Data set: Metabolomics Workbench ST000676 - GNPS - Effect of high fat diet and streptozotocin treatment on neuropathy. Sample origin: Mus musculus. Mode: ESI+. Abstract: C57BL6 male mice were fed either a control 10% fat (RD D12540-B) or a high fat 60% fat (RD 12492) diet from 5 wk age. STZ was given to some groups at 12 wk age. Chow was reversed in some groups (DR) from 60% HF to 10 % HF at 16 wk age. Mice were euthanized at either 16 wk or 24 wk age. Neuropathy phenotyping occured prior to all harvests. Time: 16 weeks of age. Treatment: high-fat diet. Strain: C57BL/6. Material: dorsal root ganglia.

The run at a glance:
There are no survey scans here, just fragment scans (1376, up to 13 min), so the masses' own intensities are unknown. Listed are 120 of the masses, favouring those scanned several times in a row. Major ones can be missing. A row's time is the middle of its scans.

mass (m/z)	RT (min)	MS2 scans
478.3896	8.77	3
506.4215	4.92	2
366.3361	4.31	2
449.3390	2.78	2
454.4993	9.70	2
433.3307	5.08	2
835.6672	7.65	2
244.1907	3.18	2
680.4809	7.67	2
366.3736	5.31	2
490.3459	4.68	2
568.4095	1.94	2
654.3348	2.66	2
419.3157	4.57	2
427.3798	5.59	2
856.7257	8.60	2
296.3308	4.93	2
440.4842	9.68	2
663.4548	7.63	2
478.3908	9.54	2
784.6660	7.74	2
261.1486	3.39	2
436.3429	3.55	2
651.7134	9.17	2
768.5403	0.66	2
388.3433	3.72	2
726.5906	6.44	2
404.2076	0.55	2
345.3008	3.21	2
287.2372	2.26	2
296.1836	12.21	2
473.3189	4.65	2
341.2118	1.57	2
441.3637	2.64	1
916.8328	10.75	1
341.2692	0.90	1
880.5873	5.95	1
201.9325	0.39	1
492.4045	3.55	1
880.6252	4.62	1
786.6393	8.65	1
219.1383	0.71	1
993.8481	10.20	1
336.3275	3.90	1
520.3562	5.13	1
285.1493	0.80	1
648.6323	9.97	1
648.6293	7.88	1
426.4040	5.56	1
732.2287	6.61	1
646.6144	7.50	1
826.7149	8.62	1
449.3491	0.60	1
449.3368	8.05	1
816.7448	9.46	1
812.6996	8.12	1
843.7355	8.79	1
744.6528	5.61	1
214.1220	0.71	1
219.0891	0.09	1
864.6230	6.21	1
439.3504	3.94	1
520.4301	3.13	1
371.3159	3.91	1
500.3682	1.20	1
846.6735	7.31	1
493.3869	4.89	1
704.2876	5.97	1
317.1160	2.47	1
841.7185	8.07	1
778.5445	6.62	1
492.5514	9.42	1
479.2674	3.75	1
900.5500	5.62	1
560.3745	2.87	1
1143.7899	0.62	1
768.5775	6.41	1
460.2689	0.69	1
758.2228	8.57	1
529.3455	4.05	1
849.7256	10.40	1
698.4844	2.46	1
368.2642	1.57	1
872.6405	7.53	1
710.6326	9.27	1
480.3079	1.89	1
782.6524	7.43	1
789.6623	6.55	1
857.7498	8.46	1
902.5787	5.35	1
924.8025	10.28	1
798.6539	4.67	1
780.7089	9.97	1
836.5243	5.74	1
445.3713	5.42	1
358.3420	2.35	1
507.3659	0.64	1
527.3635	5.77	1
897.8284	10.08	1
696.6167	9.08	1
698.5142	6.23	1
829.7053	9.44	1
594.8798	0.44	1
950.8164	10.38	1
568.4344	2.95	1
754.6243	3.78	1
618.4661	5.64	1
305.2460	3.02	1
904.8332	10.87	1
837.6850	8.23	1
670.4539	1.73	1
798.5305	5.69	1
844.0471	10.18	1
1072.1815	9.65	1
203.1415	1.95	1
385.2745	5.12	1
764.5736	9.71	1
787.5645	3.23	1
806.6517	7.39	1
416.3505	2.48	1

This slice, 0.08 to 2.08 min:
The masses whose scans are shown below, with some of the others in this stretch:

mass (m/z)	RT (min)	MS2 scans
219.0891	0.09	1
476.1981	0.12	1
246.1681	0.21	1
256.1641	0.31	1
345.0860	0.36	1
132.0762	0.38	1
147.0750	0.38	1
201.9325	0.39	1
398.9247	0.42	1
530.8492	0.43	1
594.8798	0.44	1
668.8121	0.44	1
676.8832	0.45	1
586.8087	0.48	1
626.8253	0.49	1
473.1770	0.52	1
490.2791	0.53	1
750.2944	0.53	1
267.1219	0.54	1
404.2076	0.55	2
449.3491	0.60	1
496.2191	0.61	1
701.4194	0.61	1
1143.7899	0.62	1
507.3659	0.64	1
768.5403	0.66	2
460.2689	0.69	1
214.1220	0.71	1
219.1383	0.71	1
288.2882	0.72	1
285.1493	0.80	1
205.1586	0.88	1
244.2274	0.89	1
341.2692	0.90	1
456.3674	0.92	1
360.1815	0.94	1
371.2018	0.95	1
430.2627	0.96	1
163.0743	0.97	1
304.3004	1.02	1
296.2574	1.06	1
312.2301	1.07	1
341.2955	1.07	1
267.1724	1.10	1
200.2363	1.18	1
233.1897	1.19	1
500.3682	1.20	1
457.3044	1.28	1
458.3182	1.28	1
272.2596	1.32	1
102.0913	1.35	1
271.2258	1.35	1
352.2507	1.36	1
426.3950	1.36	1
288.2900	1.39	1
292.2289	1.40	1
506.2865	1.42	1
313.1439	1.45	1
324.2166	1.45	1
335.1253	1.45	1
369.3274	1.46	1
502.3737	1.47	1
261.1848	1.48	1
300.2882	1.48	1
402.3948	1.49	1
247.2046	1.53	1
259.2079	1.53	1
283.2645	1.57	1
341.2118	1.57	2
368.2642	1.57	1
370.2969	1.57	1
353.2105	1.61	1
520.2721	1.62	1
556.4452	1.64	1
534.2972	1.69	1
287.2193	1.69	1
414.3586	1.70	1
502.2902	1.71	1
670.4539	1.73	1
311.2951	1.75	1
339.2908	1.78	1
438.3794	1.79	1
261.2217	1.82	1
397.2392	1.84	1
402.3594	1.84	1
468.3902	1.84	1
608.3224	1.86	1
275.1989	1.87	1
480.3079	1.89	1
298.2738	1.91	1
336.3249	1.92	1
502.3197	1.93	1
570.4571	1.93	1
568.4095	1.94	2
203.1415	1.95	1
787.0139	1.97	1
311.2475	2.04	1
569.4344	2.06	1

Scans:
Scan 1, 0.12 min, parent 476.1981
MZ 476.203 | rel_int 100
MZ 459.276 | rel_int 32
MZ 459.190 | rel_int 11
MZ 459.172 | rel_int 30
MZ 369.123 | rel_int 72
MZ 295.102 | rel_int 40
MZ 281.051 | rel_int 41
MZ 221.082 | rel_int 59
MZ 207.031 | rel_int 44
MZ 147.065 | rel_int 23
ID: Reads as siloxane background ion. (p = 0.95)

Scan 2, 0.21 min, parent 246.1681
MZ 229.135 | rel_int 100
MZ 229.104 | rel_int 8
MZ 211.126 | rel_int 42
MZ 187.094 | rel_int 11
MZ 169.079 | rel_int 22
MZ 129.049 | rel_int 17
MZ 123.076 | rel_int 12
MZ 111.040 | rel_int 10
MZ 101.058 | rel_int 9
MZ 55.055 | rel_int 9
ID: Losses from the precursor: C3H9N to 187.094. No confident formula. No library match.

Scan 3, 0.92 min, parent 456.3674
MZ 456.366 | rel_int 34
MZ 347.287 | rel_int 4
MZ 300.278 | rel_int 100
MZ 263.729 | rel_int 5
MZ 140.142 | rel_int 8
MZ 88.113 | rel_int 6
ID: Small ions: 140.142 C9H18N+, 88.113 C5H14N+. No confident formula. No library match.

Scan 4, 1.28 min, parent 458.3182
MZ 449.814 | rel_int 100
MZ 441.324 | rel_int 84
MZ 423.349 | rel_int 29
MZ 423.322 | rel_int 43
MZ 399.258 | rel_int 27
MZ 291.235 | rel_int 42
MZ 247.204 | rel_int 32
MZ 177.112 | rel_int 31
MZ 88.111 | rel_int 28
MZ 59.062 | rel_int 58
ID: Small ions: 88.111 C5H14N+. No confident formula. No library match.

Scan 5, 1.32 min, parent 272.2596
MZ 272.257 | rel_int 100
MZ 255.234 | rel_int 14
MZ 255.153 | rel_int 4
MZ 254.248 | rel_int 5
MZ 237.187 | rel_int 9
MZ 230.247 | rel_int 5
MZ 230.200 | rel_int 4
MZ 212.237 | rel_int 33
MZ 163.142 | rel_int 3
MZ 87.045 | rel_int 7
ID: Tentative composition C16H34NO2+. This scan alone may not settle the call. (p = 0.85).
Assigned peaks:
- 87.045 C4H7O2+ (loss of C12H27N)
- 212.237 C14H30N+ (loss of C2H4O2)
- 230.247 C14H32NO+ (loss of C2H2O)
- 254.248 C16H32NO+ (loss of H2O)
- 272.257 precursor

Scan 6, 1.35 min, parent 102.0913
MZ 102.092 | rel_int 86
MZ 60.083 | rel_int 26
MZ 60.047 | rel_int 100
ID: Tentative composition C5H12NO+.

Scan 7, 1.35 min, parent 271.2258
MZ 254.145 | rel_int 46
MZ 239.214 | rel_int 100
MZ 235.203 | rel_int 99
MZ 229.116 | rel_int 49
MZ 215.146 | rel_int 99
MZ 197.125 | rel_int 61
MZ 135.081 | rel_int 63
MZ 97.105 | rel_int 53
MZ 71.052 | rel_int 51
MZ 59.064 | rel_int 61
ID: Losses from the precursor: 2 H2O to 235.203. No confident formula. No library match.

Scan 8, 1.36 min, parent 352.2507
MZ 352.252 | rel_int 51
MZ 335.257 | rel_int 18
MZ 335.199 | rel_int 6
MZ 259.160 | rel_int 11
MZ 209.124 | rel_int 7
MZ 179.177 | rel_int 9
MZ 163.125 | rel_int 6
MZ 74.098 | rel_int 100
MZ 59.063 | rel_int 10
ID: Composition C20H34NO4+; not identified further. This scan alone may not settle the call.

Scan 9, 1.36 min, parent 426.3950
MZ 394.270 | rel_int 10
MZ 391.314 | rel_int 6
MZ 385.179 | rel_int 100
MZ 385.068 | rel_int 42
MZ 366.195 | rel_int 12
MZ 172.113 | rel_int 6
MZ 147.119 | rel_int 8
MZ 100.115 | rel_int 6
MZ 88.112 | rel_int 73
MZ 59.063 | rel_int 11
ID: Small ions: 172.113 C12H14N+, 88.112 C5H14N+. No confident formula. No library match.

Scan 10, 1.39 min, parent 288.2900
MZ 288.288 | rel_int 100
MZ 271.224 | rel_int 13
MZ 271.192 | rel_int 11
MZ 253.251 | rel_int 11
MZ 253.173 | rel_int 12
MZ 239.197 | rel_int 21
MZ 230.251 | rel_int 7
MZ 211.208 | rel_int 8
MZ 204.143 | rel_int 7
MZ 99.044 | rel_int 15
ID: Tentative composition C17H38NO2+.

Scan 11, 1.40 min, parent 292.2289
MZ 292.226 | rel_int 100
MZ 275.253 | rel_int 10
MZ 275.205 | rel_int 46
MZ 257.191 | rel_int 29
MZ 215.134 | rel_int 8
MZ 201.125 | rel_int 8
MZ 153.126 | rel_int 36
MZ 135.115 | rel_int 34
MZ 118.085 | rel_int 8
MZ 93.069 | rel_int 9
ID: Losses from the precursor: H2O + NH3 to 257.191. No confident formula. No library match.

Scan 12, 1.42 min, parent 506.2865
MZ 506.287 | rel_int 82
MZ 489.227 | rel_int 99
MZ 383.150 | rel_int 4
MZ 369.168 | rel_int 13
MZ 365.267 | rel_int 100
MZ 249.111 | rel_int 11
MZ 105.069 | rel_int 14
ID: Tentative composition C24H45NO8P+. (p = 0.69).
Assigned peaks:
- 105.069 C8H9+
- 249.111 C14H17O4+
- 365.267 C22H37O4+ (loss of C2H8NO4P)
- 369.168 C15H30O8P+ (loss of C9H15N)
- 506.287 precursor

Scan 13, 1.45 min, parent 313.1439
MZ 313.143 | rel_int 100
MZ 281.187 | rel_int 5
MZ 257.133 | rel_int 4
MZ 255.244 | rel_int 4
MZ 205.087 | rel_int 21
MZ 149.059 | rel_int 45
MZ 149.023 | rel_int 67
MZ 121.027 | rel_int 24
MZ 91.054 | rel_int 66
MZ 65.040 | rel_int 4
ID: Likely Benzyl butyl phthalate, CCCCOC(=O)c1ccccc1C(=O)OCc1ccccc1 or a close isomer (C19H20O4, [M+H]+). (p = 0.77).
Structure candidates for C19H20O4 [M+H]+, most likely first:
- Benzyl butyl phthalate, CCCCOC(=O)c1ccccc1C(=O)OCc1ccccc1, p=0.43
- none of these, p=0.57
Assigned peaks:
- 91.054 C7H7+
- 149.023 C8H5O3+ (loss of C11H16O)
- 149.059 C9H9O2+ (loss of C10H12O2)
- 205.087 C12H13O3+ (loss of C7H8O)
- 313.143 precursor

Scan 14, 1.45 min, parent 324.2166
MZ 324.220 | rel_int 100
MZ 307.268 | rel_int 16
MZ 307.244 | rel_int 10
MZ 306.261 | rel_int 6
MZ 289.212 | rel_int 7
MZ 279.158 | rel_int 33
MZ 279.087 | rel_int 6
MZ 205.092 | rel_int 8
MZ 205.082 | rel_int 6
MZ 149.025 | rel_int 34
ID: Losses from the precursor: C2H7N to 279.158. No confident formula. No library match.

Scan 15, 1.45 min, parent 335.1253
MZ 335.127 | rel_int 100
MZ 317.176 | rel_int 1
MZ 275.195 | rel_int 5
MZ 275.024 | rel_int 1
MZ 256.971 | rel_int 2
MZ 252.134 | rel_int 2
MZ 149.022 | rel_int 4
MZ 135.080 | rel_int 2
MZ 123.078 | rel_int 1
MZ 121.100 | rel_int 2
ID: Composition C19H20NaO4+; not identified further. This ion alone may not settle the call.

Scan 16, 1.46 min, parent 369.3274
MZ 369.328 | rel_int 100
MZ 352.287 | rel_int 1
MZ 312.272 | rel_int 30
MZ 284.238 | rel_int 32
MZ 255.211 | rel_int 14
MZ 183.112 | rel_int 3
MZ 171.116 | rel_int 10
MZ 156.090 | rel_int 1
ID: C25H41N2+; most likely C25H40N2 as [M+H]+. No structure assigned. (p = 0.89).
Assigned peaks:
- 171.116 C13H15+ (loss of C12H26N2)
- 255.211 C19H27+ (loss of C6H14N2)
- 284.238 C20H30N+ (loss of C5H11N)
- 369.328 precursor

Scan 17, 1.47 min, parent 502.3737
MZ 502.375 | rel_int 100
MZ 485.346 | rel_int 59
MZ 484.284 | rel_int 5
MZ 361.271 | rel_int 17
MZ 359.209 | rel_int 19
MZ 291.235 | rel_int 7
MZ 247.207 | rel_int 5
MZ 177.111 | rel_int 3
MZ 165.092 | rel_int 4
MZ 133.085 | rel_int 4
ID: C27H52NO7+; most likely C27H48O7 as [M+NH4]+. No structure assigned. (p = 0.88).
Structure candidates for C27H48O7 [M+NH4]+, most likely first:
- CCCCCCC(C)(C)c1ccc(OCCOCCOCCOCCOCCOCCO)cc1, p=0.13
- CCCCCCCCCc1ccc(OCCOCCOCCOCCOCCOCCO)cc1, p=0.12
- none of these, p=0.75
Assigned peaks:
- 165.092 C10H13O2+
- 247.207 C17H27O+
- 485.346 C27H49O7+ (loss of NH3)
- 502.375 precursor

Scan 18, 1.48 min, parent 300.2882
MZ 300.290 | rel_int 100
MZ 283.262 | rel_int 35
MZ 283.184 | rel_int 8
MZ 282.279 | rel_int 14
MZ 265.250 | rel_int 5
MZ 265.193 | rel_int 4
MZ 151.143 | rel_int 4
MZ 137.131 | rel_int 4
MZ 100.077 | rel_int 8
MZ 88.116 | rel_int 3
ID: Tentative composition C18H38NO2+. (p = 0.80).
Assigned peaks:
- 137.131 C10H17+
- 282.279 C18H36NO+ (loss of H2O)
- 283.262 C18H35O2+ (loss of NH3)
- 300.290 precursor

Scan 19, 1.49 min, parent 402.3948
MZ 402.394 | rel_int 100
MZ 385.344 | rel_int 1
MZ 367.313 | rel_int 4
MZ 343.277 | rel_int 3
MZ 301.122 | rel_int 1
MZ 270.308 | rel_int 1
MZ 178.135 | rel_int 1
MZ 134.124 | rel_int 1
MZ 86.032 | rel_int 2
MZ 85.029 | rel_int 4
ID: Small ions: 85.029 C4H5O2+. No confident formula. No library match.

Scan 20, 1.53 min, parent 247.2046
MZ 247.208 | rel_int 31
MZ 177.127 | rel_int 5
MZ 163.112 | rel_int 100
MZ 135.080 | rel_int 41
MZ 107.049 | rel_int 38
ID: Tentative composition C17H27O+. (p = 0.64).
Assigned peaks:
- 107.049 C7H7O+ (loss of C10H20)
- 135.080 C9H11O+ (loss of C8H16)
- 163.112 C11H15O+ (loss of C6H12)
- 177.127 C12H17O+ (loss of C5H10)
- 247.208 precursor

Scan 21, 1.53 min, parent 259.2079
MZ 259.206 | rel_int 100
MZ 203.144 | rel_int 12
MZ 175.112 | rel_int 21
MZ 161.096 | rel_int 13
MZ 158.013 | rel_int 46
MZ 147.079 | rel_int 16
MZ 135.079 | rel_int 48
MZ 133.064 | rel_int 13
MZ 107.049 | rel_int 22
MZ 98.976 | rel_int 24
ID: Composition C18H27O+; not identified further. (p = 1.00).
Assigned peaks:
- 107.049 C7H7O+ (loss of C11H20)
- 133.064 C9H9O+ (loss of C9H18)
- 135.079 C9H11O+ (loss of C9H16)
- 161.096 C11H13O+ (loss of C7H14)
- 175.112 C12H15O+ (loss of C6H12)
- 203.144 C14H19O+ (loss of C4H8)
- 259.206 precursor

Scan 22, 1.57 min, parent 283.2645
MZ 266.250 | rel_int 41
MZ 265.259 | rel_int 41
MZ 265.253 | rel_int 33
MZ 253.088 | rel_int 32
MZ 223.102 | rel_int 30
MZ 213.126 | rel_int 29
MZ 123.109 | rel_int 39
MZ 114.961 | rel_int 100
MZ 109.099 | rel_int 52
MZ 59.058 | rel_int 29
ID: Losses from the precursor: H2O to 265.253. No confident formula. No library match.

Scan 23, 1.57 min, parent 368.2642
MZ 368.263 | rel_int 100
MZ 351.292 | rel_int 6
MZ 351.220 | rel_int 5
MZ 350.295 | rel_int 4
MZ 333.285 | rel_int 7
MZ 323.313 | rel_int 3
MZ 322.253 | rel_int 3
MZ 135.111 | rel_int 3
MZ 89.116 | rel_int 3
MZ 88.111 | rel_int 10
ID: Small ions: 88.111 C5H14N+. No confident formula. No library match.

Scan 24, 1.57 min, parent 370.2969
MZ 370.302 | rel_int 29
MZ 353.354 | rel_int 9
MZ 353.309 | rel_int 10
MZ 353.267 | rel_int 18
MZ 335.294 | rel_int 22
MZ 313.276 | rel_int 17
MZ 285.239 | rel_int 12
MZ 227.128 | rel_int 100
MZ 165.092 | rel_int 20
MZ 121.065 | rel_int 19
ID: C21H40NO4+; most likely C21H36O4 as [M+NH4]+. No structure assigned. This scan alone may not settle the call. (p = 0.84).
Structure candidates for C21H36O4 [M+NH4]+, most likely first:
- CCCCCCC(C)(C)c1ccc(OCCOCCOCCO)cc1, p=0.35
- none of these, p=0.65
Assigned peaks:
- 121.065 C8H9O+
- 227.128 C12H19O4+ (loss of C9H21N)
- 353.267 C21H37O4+ (loss of NH3)

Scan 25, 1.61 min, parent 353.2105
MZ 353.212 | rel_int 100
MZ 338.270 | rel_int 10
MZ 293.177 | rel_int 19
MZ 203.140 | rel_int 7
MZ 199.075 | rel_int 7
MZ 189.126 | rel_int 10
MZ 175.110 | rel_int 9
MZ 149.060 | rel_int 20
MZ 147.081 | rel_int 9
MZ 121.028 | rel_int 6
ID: Tentative composition C23H29O3+. This scan alone may not settle the call.

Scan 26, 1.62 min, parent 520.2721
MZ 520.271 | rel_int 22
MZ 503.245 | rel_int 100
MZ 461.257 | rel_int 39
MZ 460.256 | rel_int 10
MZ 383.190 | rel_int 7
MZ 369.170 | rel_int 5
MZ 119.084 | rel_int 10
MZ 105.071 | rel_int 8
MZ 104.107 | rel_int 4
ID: Tentative composition C31H38NO6+. (p = 0.58).
Assigned peaks:
- 105.071 C8H9+
- 119.084 C9H11+
- 369.170 C22H25O5+ (loss of C9H13NO)
- 461.257 C29H35NO4+•
- 503.245 C31H35O6+ (loss of NH3)
- 520.271 precursor

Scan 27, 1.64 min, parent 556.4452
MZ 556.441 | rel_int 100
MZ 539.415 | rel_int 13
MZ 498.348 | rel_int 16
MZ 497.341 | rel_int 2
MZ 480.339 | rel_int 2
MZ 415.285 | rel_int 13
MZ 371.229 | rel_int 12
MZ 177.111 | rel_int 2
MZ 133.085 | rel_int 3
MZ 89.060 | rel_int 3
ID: Composition C28H62NO9+; not identified further. (p = 1.00).
Assigned peaks:
- 89.060 C4H9O2+
- 133.085 C6H13O3+
- 177.111 C8H17O4+
- 371.229 C16H35O9+ (loss of C12H27N)
- 539.415 C28H59O9+ (loss of NH3)
- 556.441 precursor

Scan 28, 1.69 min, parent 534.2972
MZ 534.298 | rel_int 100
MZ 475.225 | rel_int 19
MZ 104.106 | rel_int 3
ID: C24H50KNO7P+; most likely C24H50NO7P as [M+K]+. No structure assigned. (p = 0.83). Class: Glycerophospholipids.
Assigned peaks:
- 104.106 C5H14NO+
- 475.225 C21H41KO7P+ (loss of C3H9N)
- 534.298 precursor

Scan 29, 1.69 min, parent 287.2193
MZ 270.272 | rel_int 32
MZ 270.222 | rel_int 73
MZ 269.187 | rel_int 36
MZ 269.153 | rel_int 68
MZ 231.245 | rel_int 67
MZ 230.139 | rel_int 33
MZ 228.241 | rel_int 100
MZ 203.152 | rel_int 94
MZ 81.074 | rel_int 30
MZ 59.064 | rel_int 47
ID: No confident formula. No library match.

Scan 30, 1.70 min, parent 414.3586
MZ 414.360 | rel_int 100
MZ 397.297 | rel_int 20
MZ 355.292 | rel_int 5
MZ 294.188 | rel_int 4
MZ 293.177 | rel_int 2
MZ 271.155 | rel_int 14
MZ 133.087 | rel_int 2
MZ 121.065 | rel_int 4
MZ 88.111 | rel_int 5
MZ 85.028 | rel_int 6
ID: Tentative composition C24H48NO4+.

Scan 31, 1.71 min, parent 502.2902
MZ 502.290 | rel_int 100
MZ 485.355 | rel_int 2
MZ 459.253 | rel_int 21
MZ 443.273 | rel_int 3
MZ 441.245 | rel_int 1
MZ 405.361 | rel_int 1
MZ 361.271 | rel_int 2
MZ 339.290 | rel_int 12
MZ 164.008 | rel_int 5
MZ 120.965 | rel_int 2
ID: Tentative composition C23H46NNaO7P+. This scan alone may not settle the call.

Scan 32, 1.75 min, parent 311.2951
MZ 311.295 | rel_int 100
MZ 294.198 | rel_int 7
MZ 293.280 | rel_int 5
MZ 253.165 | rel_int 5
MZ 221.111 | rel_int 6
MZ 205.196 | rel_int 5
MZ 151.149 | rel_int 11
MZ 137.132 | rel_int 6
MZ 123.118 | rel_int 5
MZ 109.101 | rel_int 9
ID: Composition C20H39O2+; not identified further.

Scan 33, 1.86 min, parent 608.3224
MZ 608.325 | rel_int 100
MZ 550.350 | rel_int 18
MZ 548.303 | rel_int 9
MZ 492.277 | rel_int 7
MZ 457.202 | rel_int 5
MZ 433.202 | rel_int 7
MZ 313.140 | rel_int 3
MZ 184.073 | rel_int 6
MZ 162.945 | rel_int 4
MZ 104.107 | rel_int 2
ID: Losses from the precursor: C2H4O2 to 548.303. Small ions: 104.107 C5H14NO+. No confident formula. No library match.

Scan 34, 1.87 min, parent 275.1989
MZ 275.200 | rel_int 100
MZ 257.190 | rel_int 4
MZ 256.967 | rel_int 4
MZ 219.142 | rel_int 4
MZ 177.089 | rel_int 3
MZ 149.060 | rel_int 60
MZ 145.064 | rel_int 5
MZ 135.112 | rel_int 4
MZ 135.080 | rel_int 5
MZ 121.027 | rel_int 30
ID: Composition C18H27O2+; not identified further. (p = 0.99).
Assigned peaks:
- 121.027 C7H5O2+ (loss of C11H22)
- 135.080 C9H11O+ (loss of C9H16O)
- 145.064 C10H9O+ (loss of C8H18O)
- 149.060 C9H9O2+ (loss of C9H18)
- 257.190 C18H25O+ (loss of H2O)
- 275.200 precursor

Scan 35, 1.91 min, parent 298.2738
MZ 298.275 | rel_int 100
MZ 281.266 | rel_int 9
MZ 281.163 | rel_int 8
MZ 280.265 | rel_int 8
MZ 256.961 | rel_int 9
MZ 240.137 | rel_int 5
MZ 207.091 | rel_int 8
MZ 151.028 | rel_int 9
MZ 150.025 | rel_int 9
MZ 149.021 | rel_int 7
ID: Composition C18H36NO2+; not identified further.

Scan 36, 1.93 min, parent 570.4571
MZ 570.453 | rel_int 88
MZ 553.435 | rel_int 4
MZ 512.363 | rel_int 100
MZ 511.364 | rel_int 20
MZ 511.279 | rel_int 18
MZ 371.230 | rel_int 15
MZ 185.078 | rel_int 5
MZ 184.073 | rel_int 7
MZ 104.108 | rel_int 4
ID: C29H64NO9+; most likely C29H60O9 as [M+NH4]+. No structure assigned. Much of the strong signal is not assigned to this ion.

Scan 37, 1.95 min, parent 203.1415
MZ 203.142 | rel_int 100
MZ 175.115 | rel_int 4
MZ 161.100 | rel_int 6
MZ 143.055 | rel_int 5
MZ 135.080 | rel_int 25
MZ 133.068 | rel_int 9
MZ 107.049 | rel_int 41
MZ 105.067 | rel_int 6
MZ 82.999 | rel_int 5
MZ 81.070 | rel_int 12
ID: Small ions: 81.070 C6H9+. No confident formula. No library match.

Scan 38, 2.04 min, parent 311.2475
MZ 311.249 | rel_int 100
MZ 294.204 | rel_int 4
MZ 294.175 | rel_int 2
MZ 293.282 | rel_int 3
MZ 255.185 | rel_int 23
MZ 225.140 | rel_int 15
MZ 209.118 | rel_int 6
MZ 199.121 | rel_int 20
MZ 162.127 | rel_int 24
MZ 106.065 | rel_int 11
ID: Losses from the precursor: C4H8 to 255.185. Small ions: 106.065 C7H8N+. No confident formula. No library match.

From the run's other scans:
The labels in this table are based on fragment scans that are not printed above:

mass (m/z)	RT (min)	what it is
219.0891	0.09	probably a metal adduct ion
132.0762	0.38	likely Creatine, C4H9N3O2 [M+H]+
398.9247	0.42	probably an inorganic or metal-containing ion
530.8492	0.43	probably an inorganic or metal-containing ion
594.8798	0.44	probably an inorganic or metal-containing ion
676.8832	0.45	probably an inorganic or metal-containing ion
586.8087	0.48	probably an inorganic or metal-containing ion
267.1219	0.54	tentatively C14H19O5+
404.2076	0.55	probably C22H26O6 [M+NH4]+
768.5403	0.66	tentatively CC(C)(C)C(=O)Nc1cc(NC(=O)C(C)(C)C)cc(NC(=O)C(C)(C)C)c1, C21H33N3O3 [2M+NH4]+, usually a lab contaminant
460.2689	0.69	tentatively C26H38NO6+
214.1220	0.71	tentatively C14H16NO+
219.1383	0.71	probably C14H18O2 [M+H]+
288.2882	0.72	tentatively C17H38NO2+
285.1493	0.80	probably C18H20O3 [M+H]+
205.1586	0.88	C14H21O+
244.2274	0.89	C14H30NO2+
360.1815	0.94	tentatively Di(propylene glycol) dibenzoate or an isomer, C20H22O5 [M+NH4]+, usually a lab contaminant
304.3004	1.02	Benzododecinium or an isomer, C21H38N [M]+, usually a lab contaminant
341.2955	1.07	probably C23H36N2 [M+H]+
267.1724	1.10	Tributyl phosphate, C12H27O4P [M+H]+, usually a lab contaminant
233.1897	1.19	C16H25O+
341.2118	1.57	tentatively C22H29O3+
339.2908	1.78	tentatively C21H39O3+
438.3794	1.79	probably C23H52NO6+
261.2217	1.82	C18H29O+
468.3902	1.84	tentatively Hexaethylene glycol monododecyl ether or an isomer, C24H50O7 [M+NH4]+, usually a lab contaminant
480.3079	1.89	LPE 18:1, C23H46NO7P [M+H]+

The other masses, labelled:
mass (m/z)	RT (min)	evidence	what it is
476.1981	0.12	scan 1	probably a siloxane background ion
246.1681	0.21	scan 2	not assigned
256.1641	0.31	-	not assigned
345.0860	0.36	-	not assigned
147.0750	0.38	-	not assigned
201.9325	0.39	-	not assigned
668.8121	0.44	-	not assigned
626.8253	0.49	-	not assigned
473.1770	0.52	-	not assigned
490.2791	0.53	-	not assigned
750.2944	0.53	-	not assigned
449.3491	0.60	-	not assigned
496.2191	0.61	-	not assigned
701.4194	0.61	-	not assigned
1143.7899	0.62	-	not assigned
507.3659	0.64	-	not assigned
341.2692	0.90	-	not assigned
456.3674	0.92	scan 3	not assigned
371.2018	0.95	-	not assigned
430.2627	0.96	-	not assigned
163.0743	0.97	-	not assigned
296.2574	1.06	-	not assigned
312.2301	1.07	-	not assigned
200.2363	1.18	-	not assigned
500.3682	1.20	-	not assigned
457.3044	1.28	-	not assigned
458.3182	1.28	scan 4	not assigned
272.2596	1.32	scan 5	tentatively C16H34NO2+
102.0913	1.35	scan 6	tentatively C5H12NO+
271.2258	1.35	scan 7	not assigned
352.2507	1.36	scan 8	probably C20H34NO4+
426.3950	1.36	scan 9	not assigned
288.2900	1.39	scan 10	tentatively C17H38NO2+
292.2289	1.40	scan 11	not assigned
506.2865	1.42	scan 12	tentatively C24H45NO8P+
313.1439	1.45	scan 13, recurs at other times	likely Benzyl butyl phthalate or an isomer, C19H20O4 [M+H]+, usually a lab contaminant (perhaps background, or a peak's tail)
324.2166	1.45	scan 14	not assigned
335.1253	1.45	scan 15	probably C19H20NaO4+
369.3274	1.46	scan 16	probably C25H40N2 [M+H]+
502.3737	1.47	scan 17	probably C27H48O7 [M+NH4]+
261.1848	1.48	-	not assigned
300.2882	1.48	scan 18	tentatively C18H38NO2+
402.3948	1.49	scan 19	not assigned
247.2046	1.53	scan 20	tentatively C17H27O+
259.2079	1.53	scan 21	C18H27O+
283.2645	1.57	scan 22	not assigned
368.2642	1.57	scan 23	not assigned
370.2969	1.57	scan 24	probably C21H36O4 [M+NH4]+
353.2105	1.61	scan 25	tentatively C23H29O3+
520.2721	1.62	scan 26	tentatively C31H38NO6+
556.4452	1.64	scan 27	C28H62NO9+
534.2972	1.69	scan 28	probably C24H50NO7P [M+K]+
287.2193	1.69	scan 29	not assigned
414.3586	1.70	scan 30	tentatively C24H48NO4+
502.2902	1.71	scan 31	tentatively C23H46NNaO7P+
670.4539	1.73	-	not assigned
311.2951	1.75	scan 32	probably C20H39O2+
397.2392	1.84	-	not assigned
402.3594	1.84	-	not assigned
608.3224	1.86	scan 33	not assigned
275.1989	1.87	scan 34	C18H27O2+
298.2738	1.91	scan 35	probably C18H36NO2+
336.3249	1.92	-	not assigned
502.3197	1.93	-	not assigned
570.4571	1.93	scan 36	probably C29H60O9 [M+NH4]+ (the spectrum may be mixed)
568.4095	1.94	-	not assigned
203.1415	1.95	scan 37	not assigned
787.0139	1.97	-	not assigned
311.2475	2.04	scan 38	not assigned
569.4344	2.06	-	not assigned